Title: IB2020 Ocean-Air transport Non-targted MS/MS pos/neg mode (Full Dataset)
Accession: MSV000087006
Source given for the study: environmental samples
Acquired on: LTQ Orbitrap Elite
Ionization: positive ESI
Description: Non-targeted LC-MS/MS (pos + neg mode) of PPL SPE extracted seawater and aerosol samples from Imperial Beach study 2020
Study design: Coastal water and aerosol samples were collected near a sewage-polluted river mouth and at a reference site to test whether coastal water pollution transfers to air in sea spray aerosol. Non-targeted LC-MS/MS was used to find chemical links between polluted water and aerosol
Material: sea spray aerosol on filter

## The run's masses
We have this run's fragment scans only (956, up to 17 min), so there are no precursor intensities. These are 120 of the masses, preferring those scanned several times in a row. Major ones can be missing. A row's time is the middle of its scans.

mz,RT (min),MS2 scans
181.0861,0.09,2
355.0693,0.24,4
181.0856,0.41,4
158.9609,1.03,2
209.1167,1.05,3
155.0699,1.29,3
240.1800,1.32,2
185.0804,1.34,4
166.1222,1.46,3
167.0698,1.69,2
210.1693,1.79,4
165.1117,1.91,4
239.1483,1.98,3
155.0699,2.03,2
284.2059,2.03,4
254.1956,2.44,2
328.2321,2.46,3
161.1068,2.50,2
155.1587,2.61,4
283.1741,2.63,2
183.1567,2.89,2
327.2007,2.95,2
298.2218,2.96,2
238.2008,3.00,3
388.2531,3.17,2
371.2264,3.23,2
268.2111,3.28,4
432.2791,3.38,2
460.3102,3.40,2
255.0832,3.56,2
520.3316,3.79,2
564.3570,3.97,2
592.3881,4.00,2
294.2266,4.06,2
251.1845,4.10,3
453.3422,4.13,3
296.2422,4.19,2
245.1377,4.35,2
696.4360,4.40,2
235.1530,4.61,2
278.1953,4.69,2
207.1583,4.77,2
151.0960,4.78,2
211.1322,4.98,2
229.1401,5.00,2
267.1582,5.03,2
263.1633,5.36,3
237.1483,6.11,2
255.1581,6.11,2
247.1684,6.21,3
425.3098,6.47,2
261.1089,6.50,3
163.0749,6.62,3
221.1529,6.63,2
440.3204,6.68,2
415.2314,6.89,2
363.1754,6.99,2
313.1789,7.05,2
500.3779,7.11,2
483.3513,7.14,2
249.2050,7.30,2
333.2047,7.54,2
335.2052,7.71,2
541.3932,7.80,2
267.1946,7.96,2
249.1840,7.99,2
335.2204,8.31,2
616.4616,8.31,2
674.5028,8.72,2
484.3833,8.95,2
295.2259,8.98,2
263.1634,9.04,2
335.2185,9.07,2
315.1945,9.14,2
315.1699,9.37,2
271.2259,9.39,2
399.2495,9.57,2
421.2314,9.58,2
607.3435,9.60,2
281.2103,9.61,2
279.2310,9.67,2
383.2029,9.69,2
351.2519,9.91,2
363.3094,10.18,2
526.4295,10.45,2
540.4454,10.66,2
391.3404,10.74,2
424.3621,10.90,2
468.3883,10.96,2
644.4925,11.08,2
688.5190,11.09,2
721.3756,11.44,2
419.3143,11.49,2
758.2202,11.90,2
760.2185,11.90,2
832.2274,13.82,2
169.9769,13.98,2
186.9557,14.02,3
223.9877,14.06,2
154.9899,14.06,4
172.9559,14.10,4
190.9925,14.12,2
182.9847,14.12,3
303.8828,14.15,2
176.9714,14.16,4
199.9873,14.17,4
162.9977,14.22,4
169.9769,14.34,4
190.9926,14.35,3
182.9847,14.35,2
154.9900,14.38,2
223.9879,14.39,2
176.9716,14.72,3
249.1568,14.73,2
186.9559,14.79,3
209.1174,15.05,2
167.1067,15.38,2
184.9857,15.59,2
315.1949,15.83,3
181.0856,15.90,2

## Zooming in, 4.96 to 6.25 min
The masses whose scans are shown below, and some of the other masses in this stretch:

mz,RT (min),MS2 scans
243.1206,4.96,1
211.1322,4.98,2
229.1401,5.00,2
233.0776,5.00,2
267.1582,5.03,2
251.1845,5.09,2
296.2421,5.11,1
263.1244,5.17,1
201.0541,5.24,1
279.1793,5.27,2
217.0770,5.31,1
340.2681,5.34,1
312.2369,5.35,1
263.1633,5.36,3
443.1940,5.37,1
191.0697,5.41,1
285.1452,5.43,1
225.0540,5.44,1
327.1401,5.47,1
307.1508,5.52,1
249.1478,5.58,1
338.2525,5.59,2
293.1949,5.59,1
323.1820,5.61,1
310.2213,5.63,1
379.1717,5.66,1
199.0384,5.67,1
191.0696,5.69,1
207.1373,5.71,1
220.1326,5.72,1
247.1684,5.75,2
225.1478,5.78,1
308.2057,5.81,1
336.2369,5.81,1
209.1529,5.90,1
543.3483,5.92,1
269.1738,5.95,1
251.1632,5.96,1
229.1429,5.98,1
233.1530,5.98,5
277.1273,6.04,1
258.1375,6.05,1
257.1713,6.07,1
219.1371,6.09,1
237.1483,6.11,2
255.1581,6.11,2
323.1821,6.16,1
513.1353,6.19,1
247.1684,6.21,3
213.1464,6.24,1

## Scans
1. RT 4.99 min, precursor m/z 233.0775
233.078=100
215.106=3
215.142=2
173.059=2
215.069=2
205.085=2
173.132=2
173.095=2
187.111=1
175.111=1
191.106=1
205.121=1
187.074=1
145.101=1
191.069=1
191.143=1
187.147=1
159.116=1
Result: Ion formula C11H14NaO4+; adduct and structure open. Another ion of the same compound would help confirm this.

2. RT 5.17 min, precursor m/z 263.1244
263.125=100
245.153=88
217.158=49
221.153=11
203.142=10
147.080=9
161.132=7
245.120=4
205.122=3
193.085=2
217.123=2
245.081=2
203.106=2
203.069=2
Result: Best ion formula, uncertain: C13H20NaO4+. Another ion of the same compound would help confirm this.

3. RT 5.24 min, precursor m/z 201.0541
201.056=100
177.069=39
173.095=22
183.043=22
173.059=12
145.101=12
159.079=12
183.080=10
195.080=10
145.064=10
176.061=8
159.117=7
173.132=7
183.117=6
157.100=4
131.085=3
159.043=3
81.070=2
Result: Precursor loses H2O to 183.043, CO to 173.059. Fragments with one fitting formula: 81.070 C6H9+.

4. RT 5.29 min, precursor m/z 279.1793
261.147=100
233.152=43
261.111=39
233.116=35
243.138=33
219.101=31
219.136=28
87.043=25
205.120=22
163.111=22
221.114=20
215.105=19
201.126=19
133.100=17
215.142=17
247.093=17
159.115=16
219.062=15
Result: Ion formula C13H27O6+; adduct and structure open. This scan alone may not settle the call.

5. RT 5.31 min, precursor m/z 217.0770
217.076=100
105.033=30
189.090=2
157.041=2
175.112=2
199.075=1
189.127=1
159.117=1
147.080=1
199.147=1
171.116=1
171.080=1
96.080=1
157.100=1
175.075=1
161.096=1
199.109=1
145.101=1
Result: Best ion formula, uncertain: C13H14OP+. This spectrum alone may not be enough to confirm it.

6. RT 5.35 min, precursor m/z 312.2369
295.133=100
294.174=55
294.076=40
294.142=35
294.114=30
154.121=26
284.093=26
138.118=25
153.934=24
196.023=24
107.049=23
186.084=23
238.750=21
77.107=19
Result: Ion formula C14H34NO6+; adduct and structure open. This scan alone may not settle the call.

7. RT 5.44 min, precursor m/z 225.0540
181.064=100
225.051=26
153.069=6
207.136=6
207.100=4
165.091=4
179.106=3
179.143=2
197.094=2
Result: [M+H-H2O]+ of C14H10O4; best candidate, uncertain: Diphenic acid, O=C(O)c1ccccc1-c1ccccc1C(=O)O. (p = 0.60).
Possible structures (probability):
- Diphenic acid, O=C(O)c1ccccc1-c1ccccc1C(=O)O as [M+H-H2O]+: 0.60
- benzo[d][2]benzoxepine-5,7-dione, O=c1oc(=O)c2ccccc2c2ccccc12 as [M+H]+: 0.04
- not listed: 0.36
Peaks:
- m/z 153.069 C12H9+ (C2O3 lost)
- m/z 181.064 C13H9O+ (CO2 lost)
- m/z 225.051 precursor

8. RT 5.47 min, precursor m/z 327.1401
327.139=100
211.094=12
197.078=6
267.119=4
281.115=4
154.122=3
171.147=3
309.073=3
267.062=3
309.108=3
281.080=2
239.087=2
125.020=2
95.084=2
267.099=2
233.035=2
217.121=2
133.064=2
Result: Best ion formula, uncertain: C14H24NaO7+. (p = 0.57).
Peaks:
- m/z 95.084 C7H11+
- m/z 125.020 C4H6NaO3+
- m/z 133.064 C9H9O+
- m/z 197.078 C8H14NaO4+
- m/z 211.094 C9H16NaO4+
- m/z 239.087 C10H16NaO5+ (C4H8O2 lost)
- m/z 267.119 C12H20NaO5+ (C2H4O2 lost)
- m/z 327.139 precursor

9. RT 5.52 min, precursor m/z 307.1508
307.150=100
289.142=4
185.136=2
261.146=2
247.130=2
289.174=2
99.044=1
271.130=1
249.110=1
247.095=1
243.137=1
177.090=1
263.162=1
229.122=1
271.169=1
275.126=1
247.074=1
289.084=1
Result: Best ion formula, uncertain: C15H24NaO5+. May be an in-source fragment.

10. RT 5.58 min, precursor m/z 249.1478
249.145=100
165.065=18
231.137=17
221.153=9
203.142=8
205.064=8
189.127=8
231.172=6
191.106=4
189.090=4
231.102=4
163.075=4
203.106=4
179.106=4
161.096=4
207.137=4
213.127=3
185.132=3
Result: Precursor loses H2O to 231.137, CO to 221.153, CH2O2 to 203.142, C2H4O2 to 189.127.

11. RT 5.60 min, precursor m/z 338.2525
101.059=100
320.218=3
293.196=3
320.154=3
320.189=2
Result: Best ion formula, uncertain: C16H36NO6+. (p = 0.57).
Peaks:
- m/z 101.059 C5H9O2+

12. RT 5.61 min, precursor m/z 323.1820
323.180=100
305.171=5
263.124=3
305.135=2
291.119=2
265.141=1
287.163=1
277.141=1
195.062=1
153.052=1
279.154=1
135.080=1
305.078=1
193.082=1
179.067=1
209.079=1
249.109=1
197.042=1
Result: Best ion formula, uncertain: C16H28NaO5+. Another ion of the same compound would help confirm this. (p = 0.79).
Peaks:
- m/z 135.080 C9H11O+
- m/z 153.052 C6H10NaO3+
- m/z 179.067 C8H12NaO3+
- m/z 193.082 C9H14NaO3+
- m/z 195.062 C8H12NaO4+
- m/z 197.042 C7H10NaO5+
- m/z 249.109 C12H18NaO4+ (C4H10O lost)
- m/z 263.124 C13H20NaO4+ (C3H8O lost)
- m/z 265.141 C13H22NaO4+ (C3H6O lost)
- m/z 305.171 C16H26NaO4+ (H2O lost)
- m/z 323.180 precursor

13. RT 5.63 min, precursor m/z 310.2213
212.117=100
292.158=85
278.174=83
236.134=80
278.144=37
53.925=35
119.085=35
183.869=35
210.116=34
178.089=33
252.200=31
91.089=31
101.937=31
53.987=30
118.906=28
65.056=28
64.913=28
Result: Best ion formula, uncertain: C14H32NO6+. Another ion of the same compound would help confirm this.

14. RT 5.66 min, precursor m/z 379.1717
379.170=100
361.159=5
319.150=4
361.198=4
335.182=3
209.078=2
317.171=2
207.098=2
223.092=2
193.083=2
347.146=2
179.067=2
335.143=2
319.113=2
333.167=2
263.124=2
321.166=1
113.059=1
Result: Ion C18H28NaO7+, likely [M+Na]+ of C18H28O7; structure open. (p = 0.77).
Peaks:
- m/z 113.059 C6H9O2+
- m/z 179.067 C8H12NaO3+
- m/z 193.083 C9H14NaO3+
- m/z 207.098 C10H16NaO3+
- m/z 209.078 C9H14NaO4+
- m/z 223.092 C10H16NaO4+
- m/z 263.124 C13H20NaO4+
- m/z 317.171 C17H26NaO4+ (CH2O3 lost)
- m/z 319.150 C16H24NaO5+ (C2H4O2 lost)
- m/z 321.166 C16H26NaO5+ (C2H2O2 lost)
- m/z 333.167 C17H26NaO5+ (CH2O2 lost)
- m/z 335.182 C17H28NaO5+ (CO2 lost)
- m/z 347.146 C17H24NaO6+ (CH4O lost)
- m/z 379.170 precursor

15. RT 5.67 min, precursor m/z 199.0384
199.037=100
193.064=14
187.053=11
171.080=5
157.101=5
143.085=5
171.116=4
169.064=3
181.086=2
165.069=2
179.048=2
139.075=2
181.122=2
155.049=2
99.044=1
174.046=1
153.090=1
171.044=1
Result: Precursor loses CO2 to 155.049.

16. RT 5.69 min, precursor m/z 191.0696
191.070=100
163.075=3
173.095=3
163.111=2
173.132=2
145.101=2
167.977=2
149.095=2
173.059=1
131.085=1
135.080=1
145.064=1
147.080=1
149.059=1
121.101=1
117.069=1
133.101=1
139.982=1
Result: Best ion formula, uncertain: C11H11O3+.

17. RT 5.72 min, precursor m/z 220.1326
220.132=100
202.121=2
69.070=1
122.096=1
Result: Ion C13H18NO2+, likely [M+H]+ of C13H17NO2; structure open. (p = 0.90).
Peaks:
- m/z 69.070 C5H9+
- m/z 122.096 C8H12N+ (C5H6O2 lost)
- m/z 202.121 C13H16NO+ (H2O lost)
- m/z 220.132 precursor

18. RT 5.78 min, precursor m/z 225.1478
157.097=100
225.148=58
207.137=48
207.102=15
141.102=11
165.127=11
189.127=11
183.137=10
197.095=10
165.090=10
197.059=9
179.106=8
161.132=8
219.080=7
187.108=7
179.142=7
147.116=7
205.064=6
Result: Ion formula C13H21O3+; adduct and structure open. This scan alone may not settle the call.

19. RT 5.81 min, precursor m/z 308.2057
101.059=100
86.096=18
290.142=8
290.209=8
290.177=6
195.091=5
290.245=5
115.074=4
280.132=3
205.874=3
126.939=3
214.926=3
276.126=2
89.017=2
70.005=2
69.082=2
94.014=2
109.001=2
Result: Best ion formula, uncertain: C14H30NO6+. Another ion of the same compound would help confirm this. (p = 0.55).
Peaks:
- m/z 86.096 C5H12N+
- m/z 101.059 C5H9O2+
- m/z 115.074 C6H11O2+

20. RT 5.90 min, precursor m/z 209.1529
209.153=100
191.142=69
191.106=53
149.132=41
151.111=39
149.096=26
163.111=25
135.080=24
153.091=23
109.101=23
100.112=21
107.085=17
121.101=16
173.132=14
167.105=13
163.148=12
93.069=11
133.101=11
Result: Ion C13H21O2+, likely [M+H]+ of C13H20O2; structure open. (p = 0.74).
Possible structures for C13H20O2 [M+H]+ (probability):
- CC(=O)C=CC12OC1(C)CCCC2(C)C: 0.07
- CC1=CC(=O)CC(C)(C)C1=CCC(C)O: 0.04
- not listed: 0.89
Peaks:
- m/z 93.069 C7H9+
- m/z 107.085 C8H11+
- m/z 109.101 C8H13+
- m/z 121.101 C9H13+ (C4H8O2 lost)
- m/z 133.101 C10H13+ (C3H8O2 lost)
- m/z 135.080 C9H11O+ (C4H10O lost)
- m/z 149.096 C10H13O+ (C3H8O lost)
- m/z 149.132 C11H17+ (C2H4O2 lost)
- m/z 151.111 C10H15O+ (C3H6O lost)
- m/z 153.091 C9H13O2+ (C4H8 lost)
- m/z 163.111 C11H15O+ (C2H6O lost)
- m/z 163.148 C12H19+ (CH2O2 lost)
- m/z 167.105 C10H15O2+ (C3H6 lost)
- m/z 173.132 C13H17+ (2 H2O lost)
- m/z 191.142 C13H19O+ (H2O lost)
- m/z 209.153 precursor

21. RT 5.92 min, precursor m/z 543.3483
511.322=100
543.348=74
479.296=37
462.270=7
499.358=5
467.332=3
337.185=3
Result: Precursor loses CH4O to 511.322.

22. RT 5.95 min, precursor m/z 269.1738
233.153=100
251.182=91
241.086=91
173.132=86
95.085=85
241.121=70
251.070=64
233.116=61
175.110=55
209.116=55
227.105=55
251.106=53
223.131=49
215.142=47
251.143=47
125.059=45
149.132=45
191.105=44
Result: Ion C15H25O4+, likely [M+H]+ of C15H24O4; structure open. (p = 0.84).
Peaks:
- m/z 95.085 C7H11+
- m/z 125.059 C7H9O2+
- m/z 149.132 C11H17+
- m/z 173.132 C13H17+
- m/z 175.110 C12H15O+
- m/z 191.105 C12H15O2+
- m/z 209.116 C12H17O3+ (C3H8O lost)
- m/z 215.142 C15H19O+ (3 H2O lost)
- m/z 223.131 C13H19O3+ (C2H6O lost)
- m/z 233.153 C15H21O2+ (2 H2O lost)

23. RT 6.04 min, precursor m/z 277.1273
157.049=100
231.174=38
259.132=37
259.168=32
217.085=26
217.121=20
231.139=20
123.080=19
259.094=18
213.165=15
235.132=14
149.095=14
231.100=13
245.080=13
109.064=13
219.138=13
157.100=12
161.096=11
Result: Best ion formula, uncertain: C12H21O7+. This scan alone may not settle the call.

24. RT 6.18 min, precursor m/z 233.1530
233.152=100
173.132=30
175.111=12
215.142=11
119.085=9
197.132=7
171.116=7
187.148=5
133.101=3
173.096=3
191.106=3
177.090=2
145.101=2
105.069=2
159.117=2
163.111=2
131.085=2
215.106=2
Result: This mass peaks at the same time as that of scan 22, and the two masses fit one molecule, C15H24O4, as [M+H]+ there and [M+H-2H2O]+ here. So this ion is probably C15H21O2+.
Peaks:
- m/z 105.069 C8H9+
- m/z 119.085 C9H11+
- m/z 131.085 C10H11+
- m/z 133.101 C10H13+
- m/z 145.101 C11H13+ (C4H8O2 lost)
- m/z 159.117 C12H15+ (C3H6O2 lost)
- m/z 163.111 C11H15O+ (C4H6O lost)
- m/z 171.116 C13H15+ (C2H6O2 lost)
- m/z 173.096 C12H13O+ (C3H8O lost)
- m/z 173.132 C13H17+ (C2H4O2 lost)
- m/z 175.111 C12H15O+ (C3H6O lost)
- m/z 177.090 C11H13O2+ (C4H8 lost)
- m/z 187.148 C14H19+ (CH2O2 lost)
- m/z 191.106 C12H15O2+ (C3H6 lost)
- m/z 197.132 C15H17+ (2 H2O lost)
- m/z 215.142 C15H19O+ (H2O lost)
- m/z 233.152 precursor

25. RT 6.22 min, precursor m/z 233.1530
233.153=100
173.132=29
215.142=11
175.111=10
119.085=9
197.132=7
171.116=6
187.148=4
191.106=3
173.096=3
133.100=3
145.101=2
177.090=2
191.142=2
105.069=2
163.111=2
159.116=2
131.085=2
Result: This mass peaks at the same time as that of scan 22, and together they fit one molecule, C15H24O4, as [M+H]+ there and [M+H-2H2O]+ here. The ion is then C15H21O2+.
Peaks:
- m/z 105.069 C8H9+
- m/z 119.085 C9H11+
- m/z 131.085 C10H11+
- m/z 133.100 C10H13+
- m/z 145.101 C11H13+ (C4H8O2 lost)
- m/z 159.116 C12H15+ (C3H6O2 lost)
- m/z 163.111 C11H15O+ (C4H6O lost)
- m/z 171.116 C13H15+ (C2H6O2 lost)
- m/z 173.096 C12H13O+ (C3H8O lost)
- m/z 173.132 C13H17+ (C2H4O2 lost)
- m/z 175.111 C12H15O+ (C3H6O lost)
- m/z 177.090 C11H13O2+ (C4H8 lost)
- m/z 187.148 C14H19+ (CH2O2 lost)
- m/z 191.106 C12H15O2+ (C3H6 lost)
- m/z 191.142 C13H19O+ (C2H2O lost)
- m/z 197.132 C15H17+ (2 H2O lost)
- m/z 215.142 C15H19O+ (H2O lost)
- m/z 233.153 precursor

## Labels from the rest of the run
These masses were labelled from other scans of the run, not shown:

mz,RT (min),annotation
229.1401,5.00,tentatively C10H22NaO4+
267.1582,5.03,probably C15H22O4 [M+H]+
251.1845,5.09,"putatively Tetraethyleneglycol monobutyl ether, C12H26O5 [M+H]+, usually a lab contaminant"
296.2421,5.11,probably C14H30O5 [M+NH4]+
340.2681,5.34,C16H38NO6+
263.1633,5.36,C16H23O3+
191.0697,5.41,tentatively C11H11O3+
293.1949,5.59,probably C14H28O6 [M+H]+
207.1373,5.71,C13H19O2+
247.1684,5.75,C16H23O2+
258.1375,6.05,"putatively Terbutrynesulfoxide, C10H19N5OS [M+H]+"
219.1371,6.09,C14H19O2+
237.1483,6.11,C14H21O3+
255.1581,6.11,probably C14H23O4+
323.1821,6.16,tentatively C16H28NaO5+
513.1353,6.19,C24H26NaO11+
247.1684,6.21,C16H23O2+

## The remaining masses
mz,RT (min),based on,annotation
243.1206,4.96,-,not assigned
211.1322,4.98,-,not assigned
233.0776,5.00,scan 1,probably C11H14NaO4+
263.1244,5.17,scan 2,tentatively C13H20NaO4+
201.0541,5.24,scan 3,not assigned
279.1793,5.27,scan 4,probably C13H27O6+
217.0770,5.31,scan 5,tentatively C13H14OP+
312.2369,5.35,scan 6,probably C14H34NO6+
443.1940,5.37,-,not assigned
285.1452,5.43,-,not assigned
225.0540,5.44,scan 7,"tentatively Diphenic acid, C14H10O4 [M+H-H2O]+"
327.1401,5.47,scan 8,tentatively C14H24NaO7+
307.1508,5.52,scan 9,tentatively C15H24NaO5+
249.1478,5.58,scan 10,not assigned
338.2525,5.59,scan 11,tentatively C16H36NO6+
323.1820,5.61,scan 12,tentatively C16H28NaO5+
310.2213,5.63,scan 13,tentatively C14H32NO6+
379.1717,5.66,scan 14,probably C18H28O7 [M+Na]+
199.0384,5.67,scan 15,not assigned
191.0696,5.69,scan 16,tentatively C11H11O3+
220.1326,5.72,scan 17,probably C13H17NO2 [M+H]+
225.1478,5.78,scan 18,probably C13H21O3+
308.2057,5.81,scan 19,tentatively C14H30NO6+
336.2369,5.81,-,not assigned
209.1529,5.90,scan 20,probably C13H20O2 [M+H]+
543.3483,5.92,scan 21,not assigned
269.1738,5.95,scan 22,probably C15H24O4 [M+H]+
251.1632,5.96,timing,probably [M+H-H2O]+ of the molecule that gives 269.1738 (C15H24O4)
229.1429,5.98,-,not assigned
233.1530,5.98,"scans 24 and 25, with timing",probably [M+H-2H2O]+ of the molecule that gives 269.1738 (C15H24O4)
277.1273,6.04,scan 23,tentatively C12H21O7+
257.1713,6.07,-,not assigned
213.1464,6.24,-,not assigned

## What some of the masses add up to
- At 5.95 min, 3 masses probably come from one molecule, C15H24O4: 269.1738 [M+H]+, 251.1632 [M+H-H2O]+ and 233.1530 [M+H-2H2O]+.